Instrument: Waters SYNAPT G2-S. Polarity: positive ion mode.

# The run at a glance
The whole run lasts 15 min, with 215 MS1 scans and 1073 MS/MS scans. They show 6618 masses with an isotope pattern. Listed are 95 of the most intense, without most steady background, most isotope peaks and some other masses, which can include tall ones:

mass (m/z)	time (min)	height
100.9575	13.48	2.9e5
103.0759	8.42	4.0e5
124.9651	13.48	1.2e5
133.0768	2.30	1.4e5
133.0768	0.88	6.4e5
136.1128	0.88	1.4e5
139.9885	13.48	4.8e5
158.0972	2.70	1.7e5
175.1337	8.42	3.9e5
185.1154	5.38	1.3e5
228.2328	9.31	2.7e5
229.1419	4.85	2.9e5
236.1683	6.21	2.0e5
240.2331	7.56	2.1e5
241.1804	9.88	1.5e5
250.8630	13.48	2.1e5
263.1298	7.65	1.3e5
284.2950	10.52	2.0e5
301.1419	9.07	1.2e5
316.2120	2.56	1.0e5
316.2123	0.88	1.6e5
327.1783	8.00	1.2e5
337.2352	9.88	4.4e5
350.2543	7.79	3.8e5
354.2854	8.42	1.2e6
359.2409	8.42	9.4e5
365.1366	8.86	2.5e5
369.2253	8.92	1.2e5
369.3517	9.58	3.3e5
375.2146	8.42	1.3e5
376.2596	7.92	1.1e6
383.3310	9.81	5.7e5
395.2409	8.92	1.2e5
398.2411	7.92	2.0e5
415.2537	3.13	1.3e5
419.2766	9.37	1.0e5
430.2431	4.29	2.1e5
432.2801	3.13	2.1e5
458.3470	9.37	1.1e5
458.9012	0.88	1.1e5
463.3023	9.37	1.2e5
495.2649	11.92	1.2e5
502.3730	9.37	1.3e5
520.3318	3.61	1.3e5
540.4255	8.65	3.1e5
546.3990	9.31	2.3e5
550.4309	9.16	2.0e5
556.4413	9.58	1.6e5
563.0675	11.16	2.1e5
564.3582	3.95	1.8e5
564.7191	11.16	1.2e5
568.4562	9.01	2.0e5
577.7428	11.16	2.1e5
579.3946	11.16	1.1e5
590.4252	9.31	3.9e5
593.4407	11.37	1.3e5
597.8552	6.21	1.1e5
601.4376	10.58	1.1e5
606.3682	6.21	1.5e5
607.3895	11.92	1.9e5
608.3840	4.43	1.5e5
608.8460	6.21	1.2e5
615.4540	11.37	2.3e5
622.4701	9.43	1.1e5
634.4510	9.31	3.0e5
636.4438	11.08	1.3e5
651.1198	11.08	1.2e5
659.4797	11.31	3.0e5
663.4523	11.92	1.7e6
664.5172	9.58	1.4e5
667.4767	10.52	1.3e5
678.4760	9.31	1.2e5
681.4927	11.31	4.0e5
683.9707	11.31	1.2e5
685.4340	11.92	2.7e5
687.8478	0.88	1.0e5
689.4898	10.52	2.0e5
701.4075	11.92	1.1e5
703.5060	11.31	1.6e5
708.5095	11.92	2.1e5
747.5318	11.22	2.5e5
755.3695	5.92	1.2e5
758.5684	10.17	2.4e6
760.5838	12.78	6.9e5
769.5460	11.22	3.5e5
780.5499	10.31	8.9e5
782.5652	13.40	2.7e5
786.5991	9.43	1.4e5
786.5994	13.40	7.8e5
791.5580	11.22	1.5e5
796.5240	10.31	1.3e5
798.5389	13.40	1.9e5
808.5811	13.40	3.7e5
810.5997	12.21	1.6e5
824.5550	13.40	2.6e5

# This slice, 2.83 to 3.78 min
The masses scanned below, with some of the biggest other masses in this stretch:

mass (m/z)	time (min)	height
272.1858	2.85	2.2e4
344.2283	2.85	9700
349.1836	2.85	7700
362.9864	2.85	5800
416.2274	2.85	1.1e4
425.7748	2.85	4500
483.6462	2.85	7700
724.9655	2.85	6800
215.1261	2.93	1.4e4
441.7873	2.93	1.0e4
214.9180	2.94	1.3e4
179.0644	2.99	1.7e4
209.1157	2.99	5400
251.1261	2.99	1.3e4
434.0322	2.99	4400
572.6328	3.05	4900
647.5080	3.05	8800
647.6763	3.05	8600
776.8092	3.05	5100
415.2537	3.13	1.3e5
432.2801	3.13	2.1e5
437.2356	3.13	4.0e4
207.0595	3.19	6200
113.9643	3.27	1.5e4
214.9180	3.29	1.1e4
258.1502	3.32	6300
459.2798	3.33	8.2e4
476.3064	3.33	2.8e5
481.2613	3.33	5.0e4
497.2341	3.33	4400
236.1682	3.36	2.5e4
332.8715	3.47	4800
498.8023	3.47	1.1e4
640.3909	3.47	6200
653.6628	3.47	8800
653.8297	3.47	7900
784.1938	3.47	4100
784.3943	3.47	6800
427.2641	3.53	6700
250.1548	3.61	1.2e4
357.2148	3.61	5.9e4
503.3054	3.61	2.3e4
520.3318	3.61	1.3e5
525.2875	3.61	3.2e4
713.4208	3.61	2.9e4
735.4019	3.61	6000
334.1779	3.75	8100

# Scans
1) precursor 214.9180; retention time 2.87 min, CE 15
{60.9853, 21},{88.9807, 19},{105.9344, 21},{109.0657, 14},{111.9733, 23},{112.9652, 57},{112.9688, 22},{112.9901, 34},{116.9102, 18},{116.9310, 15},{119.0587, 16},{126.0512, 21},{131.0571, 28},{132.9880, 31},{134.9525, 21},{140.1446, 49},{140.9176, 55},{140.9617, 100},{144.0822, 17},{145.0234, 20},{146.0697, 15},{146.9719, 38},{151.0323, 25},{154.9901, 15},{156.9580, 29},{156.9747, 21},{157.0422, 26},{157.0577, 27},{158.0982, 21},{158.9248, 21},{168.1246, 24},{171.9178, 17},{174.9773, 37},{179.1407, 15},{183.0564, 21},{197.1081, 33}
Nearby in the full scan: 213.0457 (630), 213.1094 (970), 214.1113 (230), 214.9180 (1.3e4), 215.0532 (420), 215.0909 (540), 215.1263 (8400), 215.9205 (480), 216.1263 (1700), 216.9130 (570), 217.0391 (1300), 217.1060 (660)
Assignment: Neutral losses: C2H2O3 to 140.9176. No formula scored well. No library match. The spectrum may be mixed.

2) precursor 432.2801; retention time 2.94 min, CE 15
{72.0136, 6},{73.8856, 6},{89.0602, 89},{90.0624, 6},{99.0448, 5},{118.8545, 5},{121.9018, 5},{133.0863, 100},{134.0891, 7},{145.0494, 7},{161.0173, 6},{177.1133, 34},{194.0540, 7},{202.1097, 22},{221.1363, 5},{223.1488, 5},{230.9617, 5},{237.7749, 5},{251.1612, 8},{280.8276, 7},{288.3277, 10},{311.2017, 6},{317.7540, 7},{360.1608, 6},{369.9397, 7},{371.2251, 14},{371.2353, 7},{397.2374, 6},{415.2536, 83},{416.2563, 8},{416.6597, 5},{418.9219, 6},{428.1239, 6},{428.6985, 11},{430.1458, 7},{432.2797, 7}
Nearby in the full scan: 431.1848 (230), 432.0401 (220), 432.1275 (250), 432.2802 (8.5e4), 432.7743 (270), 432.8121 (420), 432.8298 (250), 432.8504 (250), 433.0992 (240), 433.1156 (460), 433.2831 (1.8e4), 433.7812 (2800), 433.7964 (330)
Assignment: Tentatively Nonaethylene glycol, OCCOCCOCCOCCOCCOCCOCCOCCOCCO (C18H38O10, [M+NH4]+). This spectrum alone may not be enough to confirm it.
Ranked candidates for C18H38O10 [M+NH4]+: 52% Nonaethylene glycol, OCCOCCOCCOCCOCCOCCOCCOCCOCCO; 48% something else
Peaks: m/z 432.2797 C18H42NO10+ precursor; m/z 415.2536 C18H39O10+ loss of NH3; m/z 223.1488 C17H19+; m/z 177.1133 C8H17O4+; m/z 145.0494 C6H9O4+; m/z 133.0863 C6H13O3+; m/z 99.0448 C5H7O2+; m/z 89.0602 C4H9O2+

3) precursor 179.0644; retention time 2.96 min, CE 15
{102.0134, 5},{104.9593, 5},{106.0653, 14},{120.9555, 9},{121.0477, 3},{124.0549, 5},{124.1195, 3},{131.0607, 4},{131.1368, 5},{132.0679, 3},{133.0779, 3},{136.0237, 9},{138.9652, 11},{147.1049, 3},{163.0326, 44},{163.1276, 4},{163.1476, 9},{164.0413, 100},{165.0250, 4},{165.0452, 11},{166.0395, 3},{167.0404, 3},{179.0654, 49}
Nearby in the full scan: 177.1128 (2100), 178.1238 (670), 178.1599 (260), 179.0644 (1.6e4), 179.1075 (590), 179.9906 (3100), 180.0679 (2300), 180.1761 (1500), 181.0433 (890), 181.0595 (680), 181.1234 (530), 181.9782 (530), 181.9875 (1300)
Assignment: Tentative composition C9H11N2S+.
Peaks: m/z 179.0654 C9H11N2S+ precursor; m/z 164.0413 C8H8N2S+•; m/z 163.0326 C8H7N2S+ loss of CH4; m/z 131.0607 C8H7N2+ loss of CH4S; m/z 106.0653 C7H8N+ loss of C2H3NS

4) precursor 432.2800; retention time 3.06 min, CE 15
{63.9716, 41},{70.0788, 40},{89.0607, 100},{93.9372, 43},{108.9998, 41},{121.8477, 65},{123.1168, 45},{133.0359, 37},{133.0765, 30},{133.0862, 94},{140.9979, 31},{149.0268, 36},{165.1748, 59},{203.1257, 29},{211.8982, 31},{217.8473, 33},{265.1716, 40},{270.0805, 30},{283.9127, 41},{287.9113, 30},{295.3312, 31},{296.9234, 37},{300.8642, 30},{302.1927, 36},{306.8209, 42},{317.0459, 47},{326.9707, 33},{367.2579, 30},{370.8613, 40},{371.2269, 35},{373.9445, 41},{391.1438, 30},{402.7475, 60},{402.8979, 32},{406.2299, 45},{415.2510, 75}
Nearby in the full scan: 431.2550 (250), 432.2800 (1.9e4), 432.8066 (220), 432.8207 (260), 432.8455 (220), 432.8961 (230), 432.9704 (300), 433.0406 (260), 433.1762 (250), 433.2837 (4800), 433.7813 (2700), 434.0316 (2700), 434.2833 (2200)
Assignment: Tentative composition C18H42NO10+. This spectrum alone may not be enough to confirm it. Some main peaks are unassigned, so the spectrum may be mixed.

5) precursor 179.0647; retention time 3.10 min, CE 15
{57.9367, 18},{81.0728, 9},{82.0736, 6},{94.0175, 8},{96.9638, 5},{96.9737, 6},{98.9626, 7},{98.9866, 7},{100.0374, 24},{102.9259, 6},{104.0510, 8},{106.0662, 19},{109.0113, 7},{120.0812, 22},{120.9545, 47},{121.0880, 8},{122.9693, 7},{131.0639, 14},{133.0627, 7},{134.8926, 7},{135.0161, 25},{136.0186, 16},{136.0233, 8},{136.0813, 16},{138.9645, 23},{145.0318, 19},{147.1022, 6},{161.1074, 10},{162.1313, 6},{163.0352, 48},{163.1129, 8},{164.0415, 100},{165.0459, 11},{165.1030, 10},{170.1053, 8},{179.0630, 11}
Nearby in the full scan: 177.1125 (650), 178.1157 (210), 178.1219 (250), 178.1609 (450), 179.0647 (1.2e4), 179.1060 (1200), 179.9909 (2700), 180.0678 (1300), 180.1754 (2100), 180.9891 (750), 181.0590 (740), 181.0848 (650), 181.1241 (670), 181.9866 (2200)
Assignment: Tentative composition C9H11N2S+. This spectrum alone may not be enough to confirm it. Some main peaks are unassigned, so the spectrum may be mixed.

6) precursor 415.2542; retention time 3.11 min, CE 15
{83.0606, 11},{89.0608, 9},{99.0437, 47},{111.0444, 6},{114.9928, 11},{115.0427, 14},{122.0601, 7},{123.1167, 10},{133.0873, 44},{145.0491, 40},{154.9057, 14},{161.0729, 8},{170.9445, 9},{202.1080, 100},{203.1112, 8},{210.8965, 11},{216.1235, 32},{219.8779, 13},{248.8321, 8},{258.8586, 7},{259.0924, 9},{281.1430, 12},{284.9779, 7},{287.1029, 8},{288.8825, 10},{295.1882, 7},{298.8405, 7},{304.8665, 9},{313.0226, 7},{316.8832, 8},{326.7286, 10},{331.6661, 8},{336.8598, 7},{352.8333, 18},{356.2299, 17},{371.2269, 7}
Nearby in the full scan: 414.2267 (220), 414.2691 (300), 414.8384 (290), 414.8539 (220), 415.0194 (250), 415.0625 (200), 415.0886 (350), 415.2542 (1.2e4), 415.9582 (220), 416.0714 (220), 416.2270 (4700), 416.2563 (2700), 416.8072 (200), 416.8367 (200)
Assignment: Elutes with scan 2, and together they fit one molecule, C18H38O10, as [M+NH4]+ there and [M+H]+ here. Without that clue: Formula candidates: C19H35N4O6+ 0.09. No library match.

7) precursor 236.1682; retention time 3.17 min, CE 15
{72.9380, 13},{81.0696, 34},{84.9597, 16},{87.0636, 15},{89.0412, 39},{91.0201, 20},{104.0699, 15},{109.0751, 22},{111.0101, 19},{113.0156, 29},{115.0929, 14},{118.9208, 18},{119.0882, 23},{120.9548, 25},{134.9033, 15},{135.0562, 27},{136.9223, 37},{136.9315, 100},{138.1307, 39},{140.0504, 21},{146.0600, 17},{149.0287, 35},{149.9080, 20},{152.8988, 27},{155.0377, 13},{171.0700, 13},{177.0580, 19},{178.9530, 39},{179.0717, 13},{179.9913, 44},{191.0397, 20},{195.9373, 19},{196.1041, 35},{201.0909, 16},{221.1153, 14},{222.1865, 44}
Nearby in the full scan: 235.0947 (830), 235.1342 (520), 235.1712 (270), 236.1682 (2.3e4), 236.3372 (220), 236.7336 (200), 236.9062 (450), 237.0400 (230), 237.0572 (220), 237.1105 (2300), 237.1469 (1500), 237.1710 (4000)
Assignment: No formula scored well. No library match.

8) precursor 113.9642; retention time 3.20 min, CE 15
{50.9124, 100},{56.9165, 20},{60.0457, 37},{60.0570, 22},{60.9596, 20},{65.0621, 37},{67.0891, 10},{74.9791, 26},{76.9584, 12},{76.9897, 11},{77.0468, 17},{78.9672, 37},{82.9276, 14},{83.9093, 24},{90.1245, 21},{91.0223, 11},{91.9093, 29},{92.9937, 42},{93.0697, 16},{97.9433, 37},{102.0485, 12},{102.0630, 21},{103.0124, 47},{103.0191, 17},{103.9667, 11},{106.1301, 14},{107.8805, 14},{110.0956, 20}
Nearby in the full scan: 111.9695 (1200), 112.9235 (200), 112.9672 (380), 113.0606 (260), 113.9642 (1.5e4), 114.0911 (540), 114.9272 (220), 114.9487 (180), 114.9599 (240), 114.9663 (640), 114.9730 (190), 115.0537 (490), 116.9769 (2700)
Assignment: No formula scored well. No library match.

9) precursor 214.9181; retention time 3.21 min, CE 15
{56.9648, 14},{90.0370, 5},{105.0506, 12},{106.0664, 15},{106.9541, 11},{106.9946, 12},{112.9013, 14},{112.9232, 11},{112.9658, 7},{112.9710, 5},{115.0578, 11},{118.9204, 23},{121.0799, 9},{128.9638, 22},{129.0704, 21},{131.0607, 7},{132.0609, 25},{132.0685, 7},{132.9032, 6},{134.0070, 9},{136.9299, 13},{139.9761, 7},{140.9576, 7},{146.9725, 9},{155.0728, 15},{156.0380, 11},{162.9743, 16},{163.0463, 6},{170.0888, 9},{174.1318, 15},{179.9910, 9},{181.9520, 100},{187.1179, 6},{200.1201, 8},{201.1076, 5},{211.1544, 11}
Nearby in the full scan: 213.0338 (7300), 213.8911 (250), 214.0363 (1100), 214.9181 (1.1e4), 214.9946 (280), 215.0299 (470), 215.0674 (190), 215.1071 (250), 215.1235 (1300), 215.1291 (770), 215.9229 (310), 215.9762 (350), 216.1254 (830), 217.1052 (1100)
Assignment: No formula scored well. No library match.

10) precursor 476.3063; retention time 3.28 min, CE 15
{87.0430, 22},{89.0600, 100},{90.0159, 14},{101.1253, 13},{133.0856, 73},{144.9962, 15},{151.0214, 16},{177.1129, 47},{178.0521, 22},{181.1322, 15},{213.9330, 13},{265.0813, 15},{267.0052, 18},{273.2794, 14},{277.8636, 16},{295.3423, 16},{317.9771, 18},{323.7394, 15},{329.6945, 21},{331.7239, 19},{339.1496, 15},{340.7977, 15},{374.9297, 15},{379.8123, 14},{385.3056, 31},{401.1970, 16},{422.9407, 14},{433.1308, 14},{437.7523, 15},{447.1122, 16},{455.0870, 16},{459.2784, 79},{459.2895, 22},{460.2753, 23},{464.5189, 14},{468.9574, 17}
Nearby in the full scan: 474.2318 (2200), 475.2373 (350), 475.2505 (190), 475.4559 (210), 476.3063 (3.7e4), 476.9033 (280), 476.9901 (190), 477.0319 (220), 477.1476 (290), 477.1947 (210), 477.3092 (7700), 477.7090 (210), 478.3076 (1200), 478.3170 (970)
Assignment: Tentative composition C20H46NO11+. Some main peaks are unassigned, so the spectrum may be mixed.

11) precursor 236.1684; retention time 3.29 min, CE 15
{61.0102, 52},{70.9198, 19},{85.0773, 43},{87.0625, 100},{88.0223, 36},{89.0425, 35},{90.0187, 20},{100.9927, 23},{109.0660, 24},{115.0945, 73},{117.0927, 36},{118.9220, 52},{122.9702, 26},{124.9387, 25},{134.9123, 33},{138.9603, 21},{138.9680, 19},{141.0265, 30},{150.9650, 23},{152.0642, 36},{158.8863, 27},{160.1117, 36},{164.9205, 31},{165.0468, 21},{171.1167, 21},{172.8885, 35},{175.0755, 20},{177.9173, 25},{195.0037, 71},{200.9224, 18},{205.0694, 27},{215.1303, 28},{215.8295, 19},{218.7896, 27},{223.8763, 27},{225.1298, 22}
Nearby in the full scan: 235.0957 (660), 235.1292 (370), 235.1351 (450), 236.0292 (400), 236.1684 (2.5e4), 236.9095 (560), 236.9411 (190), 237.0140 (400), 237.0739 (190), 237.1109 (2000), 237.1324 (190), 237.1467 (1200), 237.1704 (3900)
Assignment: No formula scored well. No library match.

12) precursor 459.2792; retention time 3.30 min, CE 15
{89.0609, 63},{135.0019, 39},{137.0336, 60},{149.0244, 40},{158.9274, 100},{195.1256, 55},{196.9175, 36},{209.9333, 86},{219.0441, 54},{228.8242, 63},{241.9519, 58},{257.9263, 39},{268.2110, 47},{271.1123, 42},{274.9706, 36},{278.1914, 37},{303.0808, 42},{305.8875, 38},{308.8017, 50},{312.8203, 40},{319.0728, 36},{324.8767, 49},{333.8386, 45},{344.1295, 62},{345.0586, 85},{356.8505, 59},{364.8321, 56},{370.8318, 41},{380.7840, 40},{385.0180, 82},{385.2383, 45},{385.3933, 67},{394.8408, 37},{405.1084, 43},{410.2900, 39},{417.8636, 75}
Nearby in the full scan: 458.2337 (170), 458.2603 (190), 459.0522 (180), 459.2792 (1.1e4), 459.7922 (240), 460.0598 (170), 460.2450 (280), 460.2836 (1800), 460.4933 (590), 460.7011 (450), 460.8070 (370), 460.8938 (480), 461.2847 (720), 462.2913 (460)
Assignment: Appears at about the same time as scan 10, and together they fit one molecule, C20H42O11, as [M+NH4]+ there and [M+H]+ here. So this ion is probably C20H43O11+.

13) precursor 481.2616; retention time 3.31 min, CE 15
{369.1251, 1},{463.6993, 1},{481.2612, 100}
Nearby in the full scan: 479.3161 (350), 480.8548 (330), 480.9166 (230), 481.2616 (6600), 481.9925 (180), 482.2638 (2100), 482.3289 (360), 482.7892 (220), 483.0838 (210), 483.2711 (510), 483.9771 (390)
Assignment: Elutes with scan 10, and the two masses fit one molecule, C20H42O11, as [M+NH4]+ there and [M+Na]+ here. So this ion is probably C20H42NaO11+.

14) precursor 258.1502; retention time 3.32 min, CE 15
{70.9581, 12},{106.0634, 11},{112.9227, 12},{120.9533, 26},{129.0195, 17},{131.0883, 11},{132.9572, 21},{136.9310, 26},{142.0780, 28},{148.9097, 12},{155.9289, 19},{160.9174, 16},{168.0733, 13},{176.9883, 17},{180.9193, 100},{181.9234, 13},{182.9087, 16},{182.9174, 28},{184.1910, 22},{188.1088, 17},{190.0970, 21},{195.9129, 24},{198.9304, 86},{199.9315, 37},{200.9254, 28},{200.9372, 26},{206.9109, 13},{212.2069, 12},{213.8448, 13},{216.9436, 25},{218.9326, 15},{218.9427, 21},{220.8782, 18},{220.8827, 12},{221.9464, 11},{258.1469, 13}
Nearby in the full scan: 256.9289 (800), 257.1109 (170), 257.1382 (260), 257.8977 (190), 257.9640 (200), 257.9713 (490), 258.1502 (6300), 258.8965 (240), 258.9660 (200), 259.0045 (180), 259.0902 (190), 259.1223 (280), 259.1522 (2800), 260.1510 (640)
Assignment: No formula scored well. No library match.

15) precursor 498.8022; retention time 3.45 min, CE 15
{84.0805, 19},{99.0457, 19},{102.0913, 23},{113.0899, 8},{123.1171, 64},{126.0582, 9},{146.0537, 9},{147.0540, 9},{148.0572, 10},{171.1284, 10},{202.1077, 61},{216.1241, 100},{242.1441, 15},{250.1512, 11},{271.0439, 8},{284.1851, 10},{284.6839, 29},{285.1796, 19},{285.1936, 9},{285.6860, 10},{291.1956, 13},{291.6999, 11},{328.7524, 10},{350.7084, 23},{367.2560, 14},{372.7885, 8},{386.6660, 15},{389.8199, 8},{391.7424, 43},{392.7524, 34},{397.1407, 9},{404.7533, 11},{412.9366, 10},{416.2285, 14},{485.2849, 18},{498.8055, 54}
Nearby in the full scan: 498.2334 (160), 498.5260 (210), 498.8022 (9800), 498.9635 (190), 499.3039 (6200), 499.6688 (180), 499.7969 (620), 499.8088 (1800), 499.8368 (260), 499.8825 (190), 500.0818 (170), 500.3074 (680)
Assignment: No formula scored well. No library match.

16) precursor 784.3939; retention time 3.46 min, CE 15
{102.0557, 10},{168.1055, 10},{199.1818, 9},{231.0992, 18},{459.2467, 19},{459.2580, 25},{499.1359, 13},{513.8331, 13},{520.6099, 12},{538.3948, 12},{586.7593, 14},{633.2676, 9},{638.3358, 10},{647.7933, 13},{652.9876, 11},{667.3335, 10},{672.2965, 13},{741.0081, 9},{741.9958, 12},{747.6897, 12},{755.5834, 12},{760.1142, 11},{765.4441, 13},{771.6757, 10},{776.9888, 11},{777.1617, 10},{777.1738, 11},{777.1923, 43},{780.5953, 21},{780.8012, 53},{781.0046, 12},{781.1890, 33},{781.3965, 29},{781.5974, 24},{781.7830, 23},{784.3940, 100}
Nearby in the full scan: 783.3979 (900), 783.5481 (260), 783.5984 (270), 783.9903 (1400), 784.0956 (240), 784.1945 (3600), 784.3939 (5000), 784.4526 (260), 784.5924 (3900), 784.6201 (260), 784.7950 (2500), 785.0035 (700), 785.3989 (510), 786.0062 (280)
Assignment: No formula scored well. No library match. The spectrum may be mixed.

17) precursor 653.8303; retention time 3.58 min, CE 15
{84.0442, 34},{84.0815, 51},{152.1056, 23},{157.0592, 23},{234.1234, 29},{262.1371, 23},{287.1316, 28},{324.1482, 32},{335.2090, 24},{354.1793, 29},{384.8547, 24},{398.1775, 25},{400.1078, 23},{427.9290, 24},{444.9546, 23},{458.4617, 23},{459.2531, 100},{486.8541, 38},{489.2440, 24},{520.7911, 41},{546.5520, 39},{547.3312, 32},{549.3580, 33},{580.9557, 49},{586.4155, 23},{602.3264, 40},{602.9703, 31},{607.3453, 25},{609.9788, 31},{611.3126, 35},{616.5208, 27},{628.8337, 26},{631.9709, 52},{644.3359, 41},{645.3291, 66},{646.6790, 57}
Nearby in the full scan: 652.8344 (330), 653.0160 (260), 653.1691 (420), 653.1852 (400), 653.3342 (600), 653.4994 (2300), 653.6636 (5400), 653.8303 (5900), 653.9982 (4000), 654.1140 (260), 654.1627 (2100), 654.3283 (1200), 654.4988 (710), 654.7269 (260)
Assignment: No formula scored well. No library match. The spectrum may be mixed.

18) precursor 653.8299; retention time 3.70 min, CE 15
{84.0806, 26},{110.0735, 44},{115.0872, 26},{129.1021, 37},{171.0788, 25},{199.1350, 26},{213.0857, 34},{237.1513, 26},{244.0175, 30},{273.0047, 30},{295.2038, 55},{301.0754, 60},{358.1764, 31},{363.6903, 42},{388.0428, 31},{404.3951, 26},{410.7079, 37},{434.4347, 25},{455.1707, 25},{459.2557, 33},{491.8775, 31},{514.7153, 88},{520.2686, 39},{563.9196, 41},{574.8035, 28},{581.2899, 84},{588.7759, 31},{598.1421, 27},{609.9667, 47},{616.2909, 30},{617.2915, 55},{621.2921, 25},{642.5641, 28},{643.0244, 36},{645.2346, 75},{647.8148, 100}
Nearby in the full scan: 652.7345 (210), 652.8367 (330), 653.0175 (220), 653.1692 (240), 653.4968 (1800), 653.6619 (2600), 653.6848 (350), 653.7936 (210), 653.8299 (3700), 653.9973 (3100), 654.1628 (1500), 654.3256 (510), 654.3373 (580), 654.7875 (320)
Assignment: No formula scored well. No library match. The spectrum may be mixed.

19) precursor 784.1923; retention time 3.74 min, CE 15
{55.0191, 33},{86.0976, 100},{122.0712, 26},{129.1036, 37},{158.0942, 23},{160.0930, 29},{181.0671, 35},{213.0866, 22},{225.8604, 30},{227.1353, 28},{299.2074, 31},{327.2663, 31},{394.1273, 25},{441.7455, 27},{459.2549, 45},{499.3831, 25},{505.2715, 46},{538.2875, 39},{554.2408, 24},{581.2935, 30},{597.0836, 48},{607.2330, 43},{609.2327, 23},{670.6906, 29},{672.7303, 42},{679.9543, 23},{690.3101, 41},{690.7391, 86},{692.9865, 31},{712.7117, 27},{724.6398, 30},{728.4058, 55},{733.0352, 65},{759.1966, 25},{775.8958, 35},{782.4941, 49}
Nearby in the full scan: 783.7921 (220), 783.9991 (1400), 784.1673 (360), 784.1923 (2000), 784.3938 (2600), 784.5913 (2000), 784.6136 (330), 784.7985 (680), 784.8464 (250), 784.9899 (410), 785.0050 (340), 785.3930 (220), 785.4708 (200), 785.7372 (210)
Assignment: No formula scored well. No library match. The spectrum may be mixed.

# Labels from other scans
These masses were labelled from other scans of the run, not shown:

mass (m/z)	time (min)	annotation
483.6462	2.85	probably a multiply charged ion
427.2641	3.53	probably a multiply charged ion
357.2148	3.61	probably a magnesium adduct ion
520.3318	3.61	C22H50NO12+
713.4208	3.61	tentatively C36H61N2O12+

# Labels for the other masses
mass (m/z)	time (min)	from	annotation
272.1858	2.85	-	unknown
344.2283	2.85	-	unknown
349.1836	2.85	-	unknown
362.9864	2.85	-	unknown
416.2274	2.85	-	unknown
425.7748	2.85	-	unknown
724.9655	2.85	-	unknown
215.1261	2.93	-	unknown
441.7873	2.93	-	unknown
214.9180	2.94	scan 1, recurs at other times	unknown (perhaps background, or a peak's tail)
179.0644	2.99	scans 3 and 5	tentatively C9H11N2S+
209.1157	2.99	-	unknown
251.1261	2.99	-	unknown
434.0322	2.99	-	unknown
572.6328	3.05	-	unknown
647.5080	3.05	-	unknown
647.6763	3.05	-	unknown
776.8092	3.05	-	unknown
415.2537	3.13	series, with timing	probably [M+H]+ of the molecule that gives 432.2801 (tentatively Nonaethylene glycol), usually a lab contaminant
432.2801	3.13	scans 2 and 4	tentatively Nonaethylene glycol, C18H38O10 [M+NH4]+, usually a lab contaminant
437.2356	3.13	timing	probably [M+Na]+ of the molecule that gives 432.2801 (tentatively Nonaethylene glycol), usually a lab contaminant
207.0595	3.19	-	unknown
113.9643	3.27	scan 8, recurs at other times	unknown (perhaps background, or a peak's tail)
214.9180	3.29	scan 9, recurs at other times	unknown (perhaps background, or a peak's tail)
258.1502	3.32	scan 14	unknown
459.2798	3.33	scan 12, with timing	probably [M+H]+ of the molecule that gives 476.3064 (tentatively C20H42O11)
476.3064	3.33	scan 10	tentatively C20H46NO11+ (the spectrum may be mixed), which with 459.2798, 481.2613 and 497.2341 fits [M+NH4]+ of C20H42O11
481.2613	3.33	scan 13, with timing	probably [M+Na]+ of the molecule that gives 476.3064 (tentatively C20H42O11)
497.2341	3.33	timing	probably [M+K]+ of the molecule that gives 476.3064 (tentatively C20H42O11)
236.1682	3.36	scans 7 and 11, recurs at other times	unknown (perhaps background, or a peak's tail)
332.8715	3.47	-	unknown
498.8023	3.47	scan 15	unknown
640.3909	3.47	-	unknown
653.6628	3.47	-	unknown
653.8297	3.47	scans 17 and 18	unknown
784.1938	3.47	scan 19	unknown
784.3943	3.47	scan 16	unknown
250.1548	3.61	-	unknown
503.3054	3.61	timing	probably [M+H]+ of the molecule that gives 520.3318 (C22H46O12)
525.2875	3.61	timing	probably [M+Na]+ of the molecule that gives 520.3318 (C22H46O12)
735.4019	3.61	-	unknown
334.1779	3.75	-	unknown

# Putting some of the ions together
- At 3.13 min, 3 masses probably come from one molecule, tentatively Nonaethylene glycol (C18H38O10), usually a lab contaminant: 432.2801 [M+NH4]+, 415.2537 [M+H]+ and 437.2356 [M+Na]+.
- At 3.33 min, 4 masses probably come from one molecule, C20H42O11: 476.3064 [M+NH4]+, 459.2798 [M+H]+, 481.2613 [M+Na]+ and 497.2341 [M+K]+.
- At 3.61 min, 3 masses probably come from one molecule, C22H46O12: 520.3318 [M+NH4]+, 503.3054 [M+H]+ and 525.2875 [M+Na]+.